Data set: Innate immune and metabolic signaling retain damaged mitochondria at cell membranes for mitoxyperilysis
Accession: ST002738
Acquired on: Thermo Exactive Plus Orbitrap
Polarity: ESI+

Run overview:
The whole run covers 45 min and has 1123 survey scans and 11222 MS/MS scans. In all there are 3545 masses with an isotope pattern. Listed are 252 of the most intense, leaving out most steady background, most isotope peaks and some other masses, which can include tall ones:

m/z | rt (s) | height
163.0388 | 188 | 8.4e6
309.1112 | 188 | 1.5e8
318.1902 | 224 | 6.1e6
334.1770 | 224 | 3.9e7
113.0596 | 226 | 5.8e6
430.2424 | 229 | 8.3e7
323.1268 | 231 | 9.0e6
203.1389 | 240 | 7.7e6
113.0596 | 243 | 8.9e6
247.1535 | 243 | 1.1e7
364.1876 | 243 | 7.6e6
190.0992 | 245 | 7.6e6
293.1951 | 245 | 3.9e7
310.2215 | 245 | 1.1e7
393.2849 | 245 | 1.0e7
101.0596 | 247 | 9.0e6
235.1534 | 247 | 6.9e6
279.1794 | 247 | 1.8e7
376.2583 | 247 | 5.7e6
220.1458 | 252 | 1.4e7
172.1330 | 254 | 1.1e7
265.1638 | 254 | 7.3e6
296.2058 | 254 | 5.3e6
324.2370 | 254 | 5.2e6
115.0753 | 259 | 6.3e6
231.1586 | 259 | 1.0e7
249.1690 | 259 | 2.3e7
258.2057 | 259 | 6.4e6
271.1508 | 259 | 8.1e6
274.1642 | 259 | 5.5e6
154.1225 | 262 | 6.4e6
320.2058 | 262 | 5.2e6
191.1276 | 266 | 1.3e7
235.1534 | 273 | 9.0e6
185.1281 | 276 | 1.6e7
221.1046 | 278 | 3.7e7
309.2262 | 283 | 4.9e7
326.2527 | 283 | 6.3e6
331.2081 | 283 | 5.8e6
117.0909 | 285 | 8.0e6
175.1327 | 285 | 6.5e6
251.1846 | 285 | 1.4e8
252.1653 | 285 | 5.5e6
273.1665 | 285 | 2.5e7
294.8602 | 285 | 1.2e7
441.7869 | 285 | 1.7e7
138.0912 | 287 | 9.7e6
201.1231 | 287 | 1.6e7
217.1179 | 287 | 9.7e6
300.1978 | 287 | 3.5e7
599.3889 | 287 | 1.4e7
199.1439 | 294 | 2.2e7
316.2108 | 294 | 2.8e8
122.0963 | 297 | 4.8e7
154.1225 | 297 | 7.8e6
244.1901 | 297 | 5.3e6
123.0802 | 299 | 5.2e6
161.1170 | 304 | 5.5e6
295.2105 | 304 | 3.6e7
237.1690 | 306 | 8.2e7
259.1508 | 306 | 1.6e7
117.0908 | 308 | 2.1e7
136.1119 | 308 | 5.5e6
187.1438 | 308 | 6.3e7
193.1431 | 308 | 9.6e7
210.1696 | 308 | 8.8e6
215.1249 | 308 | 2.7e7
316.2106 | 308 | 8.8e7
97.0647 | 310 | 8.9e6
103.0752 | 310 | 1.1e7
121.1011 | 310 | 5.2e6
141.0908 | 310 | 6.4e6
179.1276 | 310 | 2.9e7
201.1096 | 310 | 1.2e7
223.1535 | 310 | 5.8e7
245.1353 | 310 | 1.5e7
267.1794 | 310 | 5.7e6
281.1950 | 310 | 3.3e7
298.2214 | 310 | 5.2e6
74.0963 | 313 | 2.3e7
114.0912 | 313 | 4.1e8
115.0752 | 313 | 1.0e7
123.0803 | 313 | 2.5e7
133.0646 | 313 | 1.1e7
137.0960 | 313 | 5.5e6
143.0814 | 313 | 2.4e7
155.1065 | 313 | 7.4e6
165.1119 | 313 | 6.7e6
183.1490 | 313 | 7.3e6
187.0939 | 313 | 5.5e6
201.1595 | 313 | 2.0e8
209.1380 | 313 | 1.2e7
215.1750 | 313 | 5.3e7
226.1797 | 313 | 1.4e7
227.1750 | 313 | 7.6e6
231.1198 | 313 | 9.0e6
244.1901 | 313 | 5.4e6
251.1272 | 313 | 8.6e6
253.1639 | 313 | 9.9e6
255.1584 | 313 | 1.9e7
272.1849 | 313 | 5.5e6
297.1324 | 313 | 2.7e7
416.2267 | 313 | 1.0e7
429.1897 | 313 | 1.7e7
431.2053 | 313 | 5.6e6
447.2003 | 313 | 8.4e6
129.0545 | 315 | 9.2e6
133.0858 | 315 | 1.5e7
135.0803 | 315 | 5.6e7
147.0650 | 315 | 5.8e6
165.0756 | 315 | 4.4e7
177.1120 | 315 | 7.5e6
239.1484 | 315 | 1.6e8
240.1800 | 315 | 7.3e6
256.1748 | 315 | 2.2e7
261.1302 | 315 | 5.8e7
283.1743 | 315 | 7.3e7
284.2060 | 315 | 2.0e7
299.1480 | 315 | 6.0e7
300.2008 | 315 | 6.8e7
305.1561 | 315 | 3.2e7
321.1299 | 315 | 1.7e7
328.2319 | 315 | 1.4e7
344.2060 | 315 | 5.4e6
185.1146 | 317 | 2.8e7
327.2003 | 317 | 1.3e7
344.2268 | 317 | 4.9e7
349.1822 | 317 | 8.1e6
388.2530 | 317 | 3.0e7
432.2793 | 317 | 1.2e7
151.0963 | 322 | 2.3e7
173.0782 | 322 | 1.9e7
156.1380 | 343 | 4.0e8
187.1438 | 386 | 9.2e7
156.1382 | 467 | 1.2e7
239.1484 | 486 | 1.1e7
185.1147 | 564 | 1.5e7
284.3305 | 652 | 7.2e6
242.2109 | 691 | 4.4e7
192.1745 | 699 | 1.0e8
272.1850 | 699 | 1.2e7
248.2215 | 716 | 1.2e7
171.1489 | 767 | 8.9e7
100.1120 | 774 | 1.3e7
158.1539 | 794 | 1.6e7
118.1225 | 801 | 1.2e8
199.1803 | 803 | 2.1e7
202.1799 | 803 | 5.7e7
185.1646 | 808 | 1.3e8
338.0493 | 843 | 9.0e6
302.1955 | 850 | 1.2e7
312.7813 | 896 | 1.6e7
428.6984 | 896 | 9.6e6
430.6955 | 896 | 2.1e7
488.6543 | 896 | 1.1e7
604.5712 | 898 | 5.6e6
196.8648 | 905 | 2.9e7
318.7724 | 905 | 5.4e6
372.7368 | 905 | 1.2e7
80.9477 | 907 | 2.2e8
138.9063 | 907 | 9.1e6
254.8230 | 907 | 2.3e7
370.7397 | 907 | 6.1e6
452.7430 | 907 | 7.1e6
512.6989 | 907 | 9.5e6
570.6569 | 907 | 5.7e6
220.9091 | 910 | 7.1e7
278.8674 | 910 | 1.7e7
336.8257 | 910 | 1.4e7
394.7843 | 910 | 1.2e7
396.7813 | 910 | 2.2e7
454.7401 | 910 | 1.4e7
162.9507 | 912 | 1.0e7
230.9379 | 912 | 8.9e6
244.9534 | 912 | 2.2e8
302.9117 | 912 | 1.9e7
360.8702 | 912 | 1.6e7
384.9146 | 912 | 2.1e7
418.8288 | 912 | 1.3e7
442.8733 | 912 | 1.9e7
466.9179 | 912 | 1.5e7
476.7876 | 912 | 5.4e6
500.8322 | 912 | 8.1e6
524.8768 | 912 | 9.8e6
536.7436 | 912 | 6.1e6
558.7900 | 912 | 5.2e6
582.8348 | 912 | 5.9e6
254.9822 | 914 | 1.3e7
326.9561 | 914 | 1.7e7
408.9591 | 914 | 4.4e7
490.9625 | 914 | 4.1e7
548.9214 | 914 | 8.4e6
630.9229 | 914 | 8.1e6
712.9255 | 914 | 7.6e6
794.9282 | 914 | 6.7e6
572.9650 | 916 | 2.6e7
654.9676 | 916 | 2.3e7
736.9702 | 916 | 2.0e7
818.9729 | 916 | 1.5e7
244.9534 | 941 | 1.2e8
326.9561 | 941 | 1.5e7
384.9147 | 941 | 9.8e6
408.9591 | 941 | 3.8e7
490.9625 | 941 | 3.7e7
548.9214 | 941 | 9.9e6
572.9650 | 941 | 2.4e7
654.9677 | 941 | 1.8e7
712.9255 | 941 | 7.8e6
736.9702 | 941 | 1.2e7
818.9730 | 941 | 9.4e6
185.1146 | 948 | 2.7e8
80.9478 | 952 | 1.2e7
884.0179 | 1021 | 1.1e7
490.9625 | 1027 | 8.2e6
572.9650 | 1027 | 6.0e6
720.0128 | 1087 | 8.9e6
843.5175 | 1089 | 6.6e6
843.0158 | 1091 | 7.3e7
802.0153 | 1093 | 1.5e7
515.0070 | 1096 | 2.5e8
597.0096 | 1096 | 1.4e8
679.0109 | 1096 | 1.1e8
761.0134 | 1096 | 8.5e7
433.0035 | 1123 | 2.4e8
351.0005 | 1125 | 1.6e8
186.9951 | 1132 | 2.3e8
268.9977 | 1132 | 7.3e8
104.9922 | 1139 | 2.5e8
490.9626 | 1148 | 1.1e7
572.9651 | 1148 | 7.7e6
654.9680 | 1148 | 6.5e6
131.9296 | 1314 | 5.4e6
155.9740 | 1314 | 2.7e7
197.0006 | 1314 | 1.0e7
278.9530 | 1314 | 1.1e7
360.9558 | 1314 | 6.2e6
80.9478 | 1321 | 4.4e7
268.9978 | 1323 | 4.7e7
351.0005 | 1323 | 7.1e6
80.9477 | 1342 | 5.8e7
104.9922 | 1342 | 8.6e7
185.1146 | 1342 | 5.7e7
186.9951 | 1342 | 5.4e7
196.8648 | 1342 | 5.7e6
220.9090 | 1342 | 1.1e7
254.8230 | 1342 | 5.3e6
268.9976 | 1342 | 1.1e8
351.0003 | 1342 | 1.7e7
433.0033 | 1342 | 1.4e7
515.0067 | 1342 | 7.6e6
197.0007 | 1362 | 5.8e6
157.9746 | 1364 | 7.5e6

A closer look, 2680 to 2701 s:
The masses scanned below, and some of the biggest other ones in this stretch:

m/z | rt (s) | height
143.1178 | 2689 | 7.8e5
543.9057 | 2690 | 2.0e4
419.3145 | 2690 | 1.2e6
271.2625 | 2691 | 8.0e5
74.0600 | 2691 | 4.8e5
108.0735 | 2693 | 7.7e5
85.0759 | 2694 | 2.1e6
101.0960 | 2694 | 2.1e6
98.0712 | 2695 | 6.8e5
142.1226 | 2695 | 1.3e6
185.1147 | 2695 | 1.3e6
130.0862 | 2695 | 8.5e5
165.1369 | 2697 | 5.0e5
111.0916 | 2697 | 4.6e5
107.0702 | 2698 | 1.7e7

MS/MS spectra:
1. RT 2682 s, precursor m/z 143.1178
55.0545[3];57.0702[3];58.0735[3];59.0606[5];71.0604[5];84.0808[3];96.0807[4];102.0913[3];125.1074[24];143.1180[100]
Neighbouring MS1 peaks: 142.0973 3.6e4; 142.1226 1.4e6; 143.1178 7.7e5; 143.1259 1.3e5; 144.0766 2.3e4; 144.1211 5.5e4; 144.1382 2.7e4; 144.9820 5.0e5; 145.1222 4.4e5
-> Ion formula C7H15N2O+; adduct and structure open.
Peaks: 143.1180 = C7H15N2O+ precursor; 125.1074 = C7H13N2+ (loss of H2O); 102.0913 = C5H12NO+ (loss of C2H3N); 96.0807 = C6H10N+ (loss of CH5NO); 84.0808 = C5H10N+ (loss of C2H5NO); 71.0604 = C3H7N2+ (loss of C4H8O); 59.0606 = C2H7N2+ (loss of C5H8O); 57.0702 = C4H9+ (loss of C3H6N2O); 55.0545 = C4H7+ (loss of C3H8N2O)

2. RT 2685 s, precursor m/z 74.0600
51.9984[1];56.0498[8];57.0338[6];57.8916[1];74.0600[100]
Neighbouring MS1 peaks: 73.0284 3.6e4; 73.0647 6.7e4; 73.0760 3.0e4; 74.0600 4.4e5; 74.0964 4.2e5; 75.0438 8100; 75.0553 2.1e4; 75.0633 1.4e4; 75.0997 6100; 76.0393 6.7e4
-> Ion formula C3H8NO+; adduct and structure open.
Candidates for C3H7NO [M+H]+, with the chance of each: Aminoacetone, CC(=O)CN 0.25; Propanamide, CCC(N)=O 0.13; 2-methylaziridin-2-ol, CC1(O)CN1 0.11; N-Methylacetamide, CNC(C)=O 0.10; other 0.41
Peaks: 74.0600 = C3H8NO+ precursor; 57.0338 = C3H5O+ (loss of NH3); 56.0498 = C3H6N+ (loss of H2O)

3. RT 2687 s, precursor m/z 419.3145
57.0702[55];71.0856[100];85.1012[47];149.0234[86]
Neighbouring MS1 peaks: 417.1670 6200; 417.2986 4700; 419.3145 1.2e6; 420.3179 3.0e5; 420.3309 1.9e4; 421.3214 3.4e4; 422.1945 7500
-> Precursor ion composition C26H43O4+; no structure assigned.
Peaks: 149.0234 = C8H5O3+; 85.1012 = C6H13+; 71.0856 = C5H11+; 57.0702 = C4H9+

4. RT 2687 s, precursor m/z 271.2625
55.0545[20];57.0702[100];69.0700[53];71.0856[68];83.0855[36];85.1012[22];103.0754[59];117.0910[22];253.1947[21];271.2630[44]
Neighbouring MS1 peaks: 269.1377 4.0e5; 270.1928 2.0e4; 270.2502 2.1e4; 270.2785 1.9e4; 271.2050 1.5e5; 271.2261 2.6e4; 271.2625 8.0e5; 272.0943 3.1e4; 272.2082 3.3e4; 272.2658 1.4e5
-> C17H35O2+; most likely C17H34O2 as [M+H]+. No structure assigned. Likely class: Fatty Acyls.
Candidates for C17H34O2 [M+H]+, with the chance of each: Methyl hexadecanoate, CCCCCCCCCCCCCCCC(=O)OC 0.19; other 0.81
Peaks: 271.2630 = C17H35O2+ precursor; 117.0910 = C6H13O2+; 103.0754 = C5H11O2+; 85.1012 = C6H13+; 83.0855 = C6H11+; 71.0856 = C5H11+; 69.0700 = C5H9+; 57.0702 = C4H9+; 55.0545 = C4H7+

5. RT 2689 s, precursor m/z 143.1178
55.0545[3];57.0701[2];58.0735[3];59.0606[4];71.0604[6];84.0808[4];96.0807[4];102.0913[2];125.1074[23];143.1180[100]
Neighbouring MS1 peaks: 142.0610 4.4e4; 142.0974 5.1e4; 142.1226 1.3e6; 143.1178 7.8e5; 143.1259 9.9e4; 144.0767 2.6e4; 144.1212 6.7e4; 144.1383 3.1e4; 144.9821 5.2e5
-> Ion formula C7H15N2O+; adduct and structure open.
Peaks: 143.1180 = C7H15N2O+ precursor; 125.1074 = C7H13N2+ (loss of H2O); 102.0913 = C5H12NO+ (loss of C2H3N); 96.0807 = C6H10N+ (loss of CH5NO); 84.0808 = C5H10N+ (loss of C2H5NO); 71.0604 = C3H7N2+ (loss of C4H8O); 59.0606 = C2H7N2+ (loss of C5H8O); 57.0701 = C4H9+ (loss of C3H6N2O); 55.0545 = C4H7+ (loss of C3H8N2O)

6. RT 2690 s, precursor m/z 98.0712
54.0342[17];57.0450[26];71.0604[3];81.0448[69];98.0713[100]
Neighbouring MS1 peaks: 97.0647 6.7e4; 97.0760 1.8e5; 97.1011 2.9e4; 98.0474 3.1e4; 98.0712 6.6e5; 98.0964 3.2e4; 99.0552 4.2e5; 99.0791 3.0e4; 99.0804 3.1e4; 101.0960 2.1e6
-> Ion formula C4H8N3+; adduct and structure open.
Peaks: 98.0713 = C4H8N3+ precursor; 81.0448 = C4H5N2+ (loss of NH3); 71.0604 = C3H7N2+ (loss of HCN); 57.0450 = C2H5N2+ (loss of C2H3N); 54.0342 = C3H4N+ (loss of CH4N2)

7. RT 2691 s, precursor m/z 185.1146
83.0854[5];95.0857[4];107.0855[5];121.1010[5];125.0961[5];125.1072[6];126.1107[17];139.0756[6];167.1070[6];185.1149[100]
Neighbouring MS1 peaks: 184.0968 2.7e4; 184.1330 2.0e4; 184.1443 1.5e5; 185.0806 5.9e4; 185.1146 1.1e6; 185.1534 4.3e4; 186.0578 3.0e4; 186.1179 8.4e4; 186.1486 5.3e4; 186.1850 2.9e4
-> Low-mass fragments fit 139.0756 C8H11O2+, 125.1072 C7H13N2+.

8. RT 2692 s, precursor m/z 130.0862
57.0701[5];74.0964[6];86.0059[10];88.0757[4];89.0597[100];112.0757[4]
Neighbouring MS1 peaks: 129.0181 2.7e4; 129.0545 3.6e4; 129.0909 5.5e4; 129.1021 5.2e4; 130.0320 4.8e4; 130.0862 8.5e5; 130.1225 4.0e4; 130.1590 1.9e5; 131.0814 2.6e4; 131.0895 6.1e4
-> Ion formula C6H12NO2+; adduct and structure open.
Peaks: 89.0597 = C4H9O2+ (loss of C2H3N); 74.0964 = C4H12N+ (loss of C2O2); 57.0701 = C4H9+ (loss of C2H3NO2)

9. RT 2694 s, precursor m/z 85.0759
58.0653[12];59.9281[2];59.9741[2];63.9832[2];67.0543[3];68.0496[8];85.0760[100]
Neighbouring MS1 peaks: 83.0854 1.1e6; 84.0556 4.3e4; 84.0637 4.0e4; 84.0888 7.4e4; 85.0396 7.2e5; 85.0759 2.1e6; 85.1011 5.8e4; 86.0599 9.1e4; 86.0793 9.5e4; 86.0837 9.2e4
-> Ion formula C4H9N2+; adduct and structure open.
Candidates for C4H8N2 [M+H]+, with the chance of each: 4-aminobutanenitrile, N#CCCCN 0.06; 2-methylpropane-1,3-diimine, CC(C=N)C=N 0.04; other 0.90
Peaks: 85.0760 = C4H9N2+ precursor; 68.0496 = C4H6N+ (loss of NH3); 58.0653 = C3H8N+ (loss of HCN)

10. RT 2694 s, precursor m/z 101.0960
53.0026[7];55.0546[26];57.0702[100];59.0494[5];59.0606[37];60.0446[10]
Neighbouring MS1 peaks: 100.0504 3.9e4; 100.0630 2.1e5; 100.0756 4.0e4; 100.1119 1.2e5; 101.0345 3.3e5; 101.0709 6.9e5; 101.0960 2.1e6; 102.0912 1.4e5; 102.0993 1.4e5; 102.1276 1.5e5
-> C6H13O+; most likely C6H12O as [M+H]+. No structure assigned. Likely class: Organooxygen compounds.
Candidates, with the chance of each: n-Butyl vinyl ether, C=COCCCC as [M+H]+ 0.16; 2-Butoxyethanol, CCCCOCCO as [M+H-H2O]+ 0.04; 1-ethenoxy-2-methylpropane, C=COCC(C)C as [M+H]+ 0.04; 3-methylpentanal, CCC(C)CC=O as [M+H]+ 0.03; 3,3-Dimethylbutyraldehyde, CC(C)(C)CC=O as [M+H]+ 0.03; other 0.70
Peaks: 59.0494 = C3H7O+ (loss of C3H6); 57.0702 = C4H9+ (loss of C2H4O); 55.0546 = C4H7+ (loss of C2H6O)

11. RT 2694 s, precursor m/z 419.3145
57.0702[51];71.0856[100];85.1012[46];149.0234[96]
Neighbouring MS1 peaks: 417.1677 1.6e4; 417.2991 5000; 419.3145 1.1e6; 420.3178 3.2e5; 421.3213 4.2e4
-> The ion is best explained as C26H43O4+.
Peaks: 149.0234 = C8H5O3+; 85.1012 = C6H13+; 71.0856 = C5H11+; 57.0702 = C4H9+

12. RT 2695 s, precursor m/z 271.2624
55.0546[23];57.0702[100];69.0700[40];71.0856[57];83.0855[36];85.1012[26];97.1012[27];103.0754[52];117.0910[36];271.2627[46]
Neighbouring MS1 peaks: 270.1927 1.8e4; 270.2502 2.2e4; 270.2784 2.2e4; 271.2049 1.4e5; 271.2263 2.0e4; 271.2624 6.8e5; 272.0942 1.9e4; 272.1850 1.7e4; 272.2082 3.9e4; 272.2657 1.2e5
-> C17H35O2+; most likely C17H34O2 as [M+H]+. No structure assigned. Likely class: Fatty Acyls.
Candidates for C17H34O2 [M+H]+, with the chance of each: Methyl hexadecanoate, CCCCCCCCCCCCCCCC(=O)OC 0.19; other 0.81
Peaks: 271.2627 = C17H35O2+ precursor; 117.0910 = C6H13O2+; 103.0754 = C5H11O2+; 97.1012 = C7H13+; 85.1012 = C6H13+; 83.0855 = C6H11+; 71.0856 = C5H11+; 69.0700 = C5H9+; 57.0702 = C4H9+; 55.0546 = C4H7+

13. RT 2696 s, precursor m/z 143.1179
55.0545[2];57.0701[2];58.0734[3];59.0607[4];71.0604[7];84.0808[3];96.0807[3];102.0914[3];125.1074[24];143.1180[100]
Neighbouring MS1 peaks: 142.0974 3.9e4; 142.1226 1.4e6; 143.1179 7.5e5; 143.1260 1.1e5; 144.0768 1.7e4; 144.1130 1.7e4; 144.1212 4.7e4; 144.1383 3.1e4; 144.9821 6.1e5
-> Ion formula C7H15N2O+; adduct and structure open.
Peaks: 143.1180 = C7H15N2O+ precursor; 125.1074 = C7H13N2+ (loss of H2O); 102.0914 = C5H12NO+ (loss of C2H3N); 96.0807 = C6H10N+ (loss of CH5NO); 84.0808 = C5H10N+ (loss of C2H5NO); 71.0604 = C3H7N2+ (loss of C4H8O); 59.0607 = C2H7N2+ (loss of C5H8O); 57.0701 = C4H9+ (loss of C3H6N2O); 55.0545 = C4H7+ (loss of C3H8N2O)

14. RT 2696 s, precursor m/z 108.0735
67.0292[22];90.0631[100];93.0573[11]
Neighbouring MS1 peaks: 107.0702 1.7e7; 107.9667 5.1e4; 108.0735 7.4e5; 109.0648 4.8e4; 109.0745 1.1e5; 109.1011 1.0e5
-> Ion formula probably C4H11O3+. The selected precursor is its M+1 isotope peak.

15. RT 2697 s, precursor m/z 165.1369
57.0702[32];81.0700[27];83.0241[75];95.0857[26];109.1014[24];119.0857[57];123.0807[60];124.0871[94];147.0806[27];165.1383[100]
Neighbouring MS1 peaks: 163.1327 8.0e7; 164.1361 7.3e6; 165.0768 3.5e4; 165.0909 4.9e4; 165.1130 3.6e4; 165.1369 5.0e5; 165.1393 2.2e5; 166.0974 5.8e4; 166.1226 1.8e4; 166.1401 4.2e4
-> Low-mass fragments fit 119.0857 C9H11+, 109.1014 C8H13+, 95.0857 C7H11+, 81.0700 C6H9+, 57.0702 C4H9+.

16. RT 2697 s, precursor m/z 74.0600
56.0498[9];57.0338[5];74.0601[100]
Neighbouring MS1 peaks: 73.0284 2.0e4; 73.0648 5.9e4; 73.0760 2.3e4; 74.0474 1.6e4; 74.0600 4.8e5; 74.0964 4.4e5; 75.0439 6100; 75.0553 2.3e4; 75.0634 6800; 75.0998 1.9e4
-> C3H8NO+; most likely C3H7NO as [M+H]+. No structure assigned.
Candidates for C3H7NO [M+H]+, with the chance of each: Aminoacetone, CC(=O)CN 0.39; Propanamide, CCC(N)=O 0.09; 2-aminoprop-2-en-1-ol, C=C(N)CO 0.03; other 0.49
Peaks: 74.0601 = C3H8NO+ precursor; 57.0338 = C3H5O+ (loss of NH3); 56.0498 = C3H6N+ (loss of H2O)

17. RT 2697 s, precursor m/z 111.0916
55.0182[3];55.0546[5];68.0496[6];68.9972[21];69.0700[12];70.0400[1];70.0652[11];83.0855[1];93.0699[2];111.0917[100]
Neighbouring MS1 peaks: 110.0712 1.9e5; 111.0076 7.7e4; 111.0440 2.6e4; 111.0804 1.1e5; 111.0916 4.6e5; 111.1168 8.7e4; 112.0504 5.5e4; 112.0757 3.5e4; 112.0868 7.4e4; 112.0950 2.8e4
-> Ion formula C6H11N2+; adduct and structure open.
Peaks: 111.0917 = C6H11N2+ precursor; 70.0652 = C4H8N+ (loss of C2H3N); 69.0700 = C5H9+ (loss of CH2N2); 68.0496 = C4H6N+ (loss of C2H5N); 55.0546 = C4H7+ (loss of C2H4N2)

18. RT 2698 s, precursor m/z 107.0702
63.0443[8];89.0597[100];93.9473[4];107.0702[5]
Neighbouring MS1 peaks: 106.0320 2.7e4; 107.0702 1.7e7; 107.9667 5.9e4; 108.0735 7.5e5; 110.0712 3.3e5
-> Ion formula C4H11O3+; adduct and structure open.
Candidates for C4H10O3 [M+H]+, with the chance of each: Diethylene glycol, OCCOCCO 0.11; 1,2,4-Butanetriol, OCCC(O)CO 0.06; other 0.83
Peaks: 107.0702 = C4H11O3+ precursor; 89.0597 = C4H9O2+ (loss of H2O); 63.0443 = C2H7O2+ (loss of C2H4O)

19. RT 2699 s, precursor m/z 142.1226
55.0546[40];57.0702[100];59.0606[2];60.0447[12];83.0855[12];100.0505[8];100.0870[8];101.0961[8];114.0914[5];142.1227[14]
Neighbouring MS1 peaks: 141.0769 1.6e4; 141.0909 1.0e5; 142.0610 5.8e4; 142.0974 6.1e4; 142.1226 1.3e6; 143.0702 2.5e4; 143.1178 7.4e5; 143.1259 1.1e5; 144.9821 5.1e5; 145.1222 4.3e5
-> Ion formula probably C8H16NO+.
Peaks: 142.1227 = C8H16NO+ precursor; 114.0914 = C6H12NO+ (loss of C2H4); 101.0961 = C6H13O+ (loss of C2H3N); 83.0855 = C6H11+ (loss of C2H5NO); 60.0447 = C2H6NO+ (loss of C6H10); 57.0702 = C4H9+ (loss of C4H7NO); 55.0546 = C4H7+ (loss of C4H9NO)

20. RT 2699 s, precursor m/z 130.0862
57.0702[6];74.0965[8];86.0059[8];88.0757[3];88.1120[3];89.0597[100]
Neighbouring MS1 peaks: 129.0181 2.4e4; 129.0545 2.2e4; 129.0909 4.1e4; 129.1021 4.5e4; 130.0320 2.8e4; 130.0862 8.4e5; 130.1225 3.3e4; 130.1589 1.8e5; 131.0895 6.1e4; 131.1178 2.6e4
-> Ion formula C6H12NO2+; adduct and structure open.
Peaks: 89.0597 = C4H9O2+ (loss of C2H3N); 74.0965 = C4H12N+ (loss of C2O2); 57.0702 = C4H9+ (loss of C2H3NO2)

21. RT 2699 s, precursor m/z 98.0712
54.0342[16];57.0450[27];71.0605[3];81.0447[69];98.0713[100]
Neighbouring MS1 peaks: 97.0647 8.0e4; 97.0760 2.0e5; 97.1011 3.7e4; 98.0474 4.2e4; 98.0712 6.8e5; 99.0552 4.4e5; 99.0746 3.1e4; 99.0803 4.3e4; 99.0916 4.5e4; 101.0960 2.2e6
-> Ion formula C4H8N3+; adduct and structure open.
Peaks: 98.0713 = C4H8N3+ precursor; 81.0447 = C4H5N2+ (loss of NH3); 57.0450 = C2H5N2+ (loss of C2H3N); 54.0342 = C3H4N+ (loss of CH4N2)

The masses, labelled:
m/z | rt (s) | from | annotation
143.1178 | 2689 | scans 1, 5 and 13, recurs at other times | C7H15N2O+ (perhaps background, or a peak's tail)
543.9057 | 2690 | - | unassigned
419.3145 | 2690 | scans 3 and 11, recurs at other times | C26H43O4+ (perhaps background, or a peak's tail)
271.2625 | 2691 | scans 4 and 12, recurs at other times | probably C17H34O2 [M+H]+ (perhaps background, or a peak's tail)
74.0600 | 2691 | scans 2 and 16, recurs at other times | probably C3H7NO [M+H]+ (perhaps background, or a peak's tail)
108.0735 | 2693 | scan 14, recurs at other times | perhaps an isotope peak of C4H11O3+ (perhaps background, or a peak's tail)
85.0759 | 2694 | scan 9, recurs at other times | C4H9N2+ (perhaps background, or a peak's tail)
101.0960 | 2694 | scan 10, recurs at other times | probably C6H12O [M+H]+ (perhaps background, or a peak's tail)
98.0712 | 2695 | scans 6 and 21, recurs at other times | C4H8N3+ (perhaps background, or a peak's tail)
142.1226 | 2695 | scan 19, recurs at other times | tentatively C8H16NO+ (perhaps background, or a peak's tail)
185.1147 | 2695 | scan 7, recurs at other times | unassigned (perhaps background, or a peak's tail)
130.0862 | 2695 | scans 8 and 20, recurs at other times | C6H12NO2+ (perhaps background, or a peak's tail)
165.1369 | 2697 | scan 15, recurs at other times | unassigned (perhaps background, or a peak's tail)
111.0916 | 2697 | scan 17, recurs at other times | C6H11N2+ (perhaps background, or a peak's tail)
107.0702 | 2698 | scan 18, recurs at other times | C4H11O3+ (perhaps background, or a peak's tail)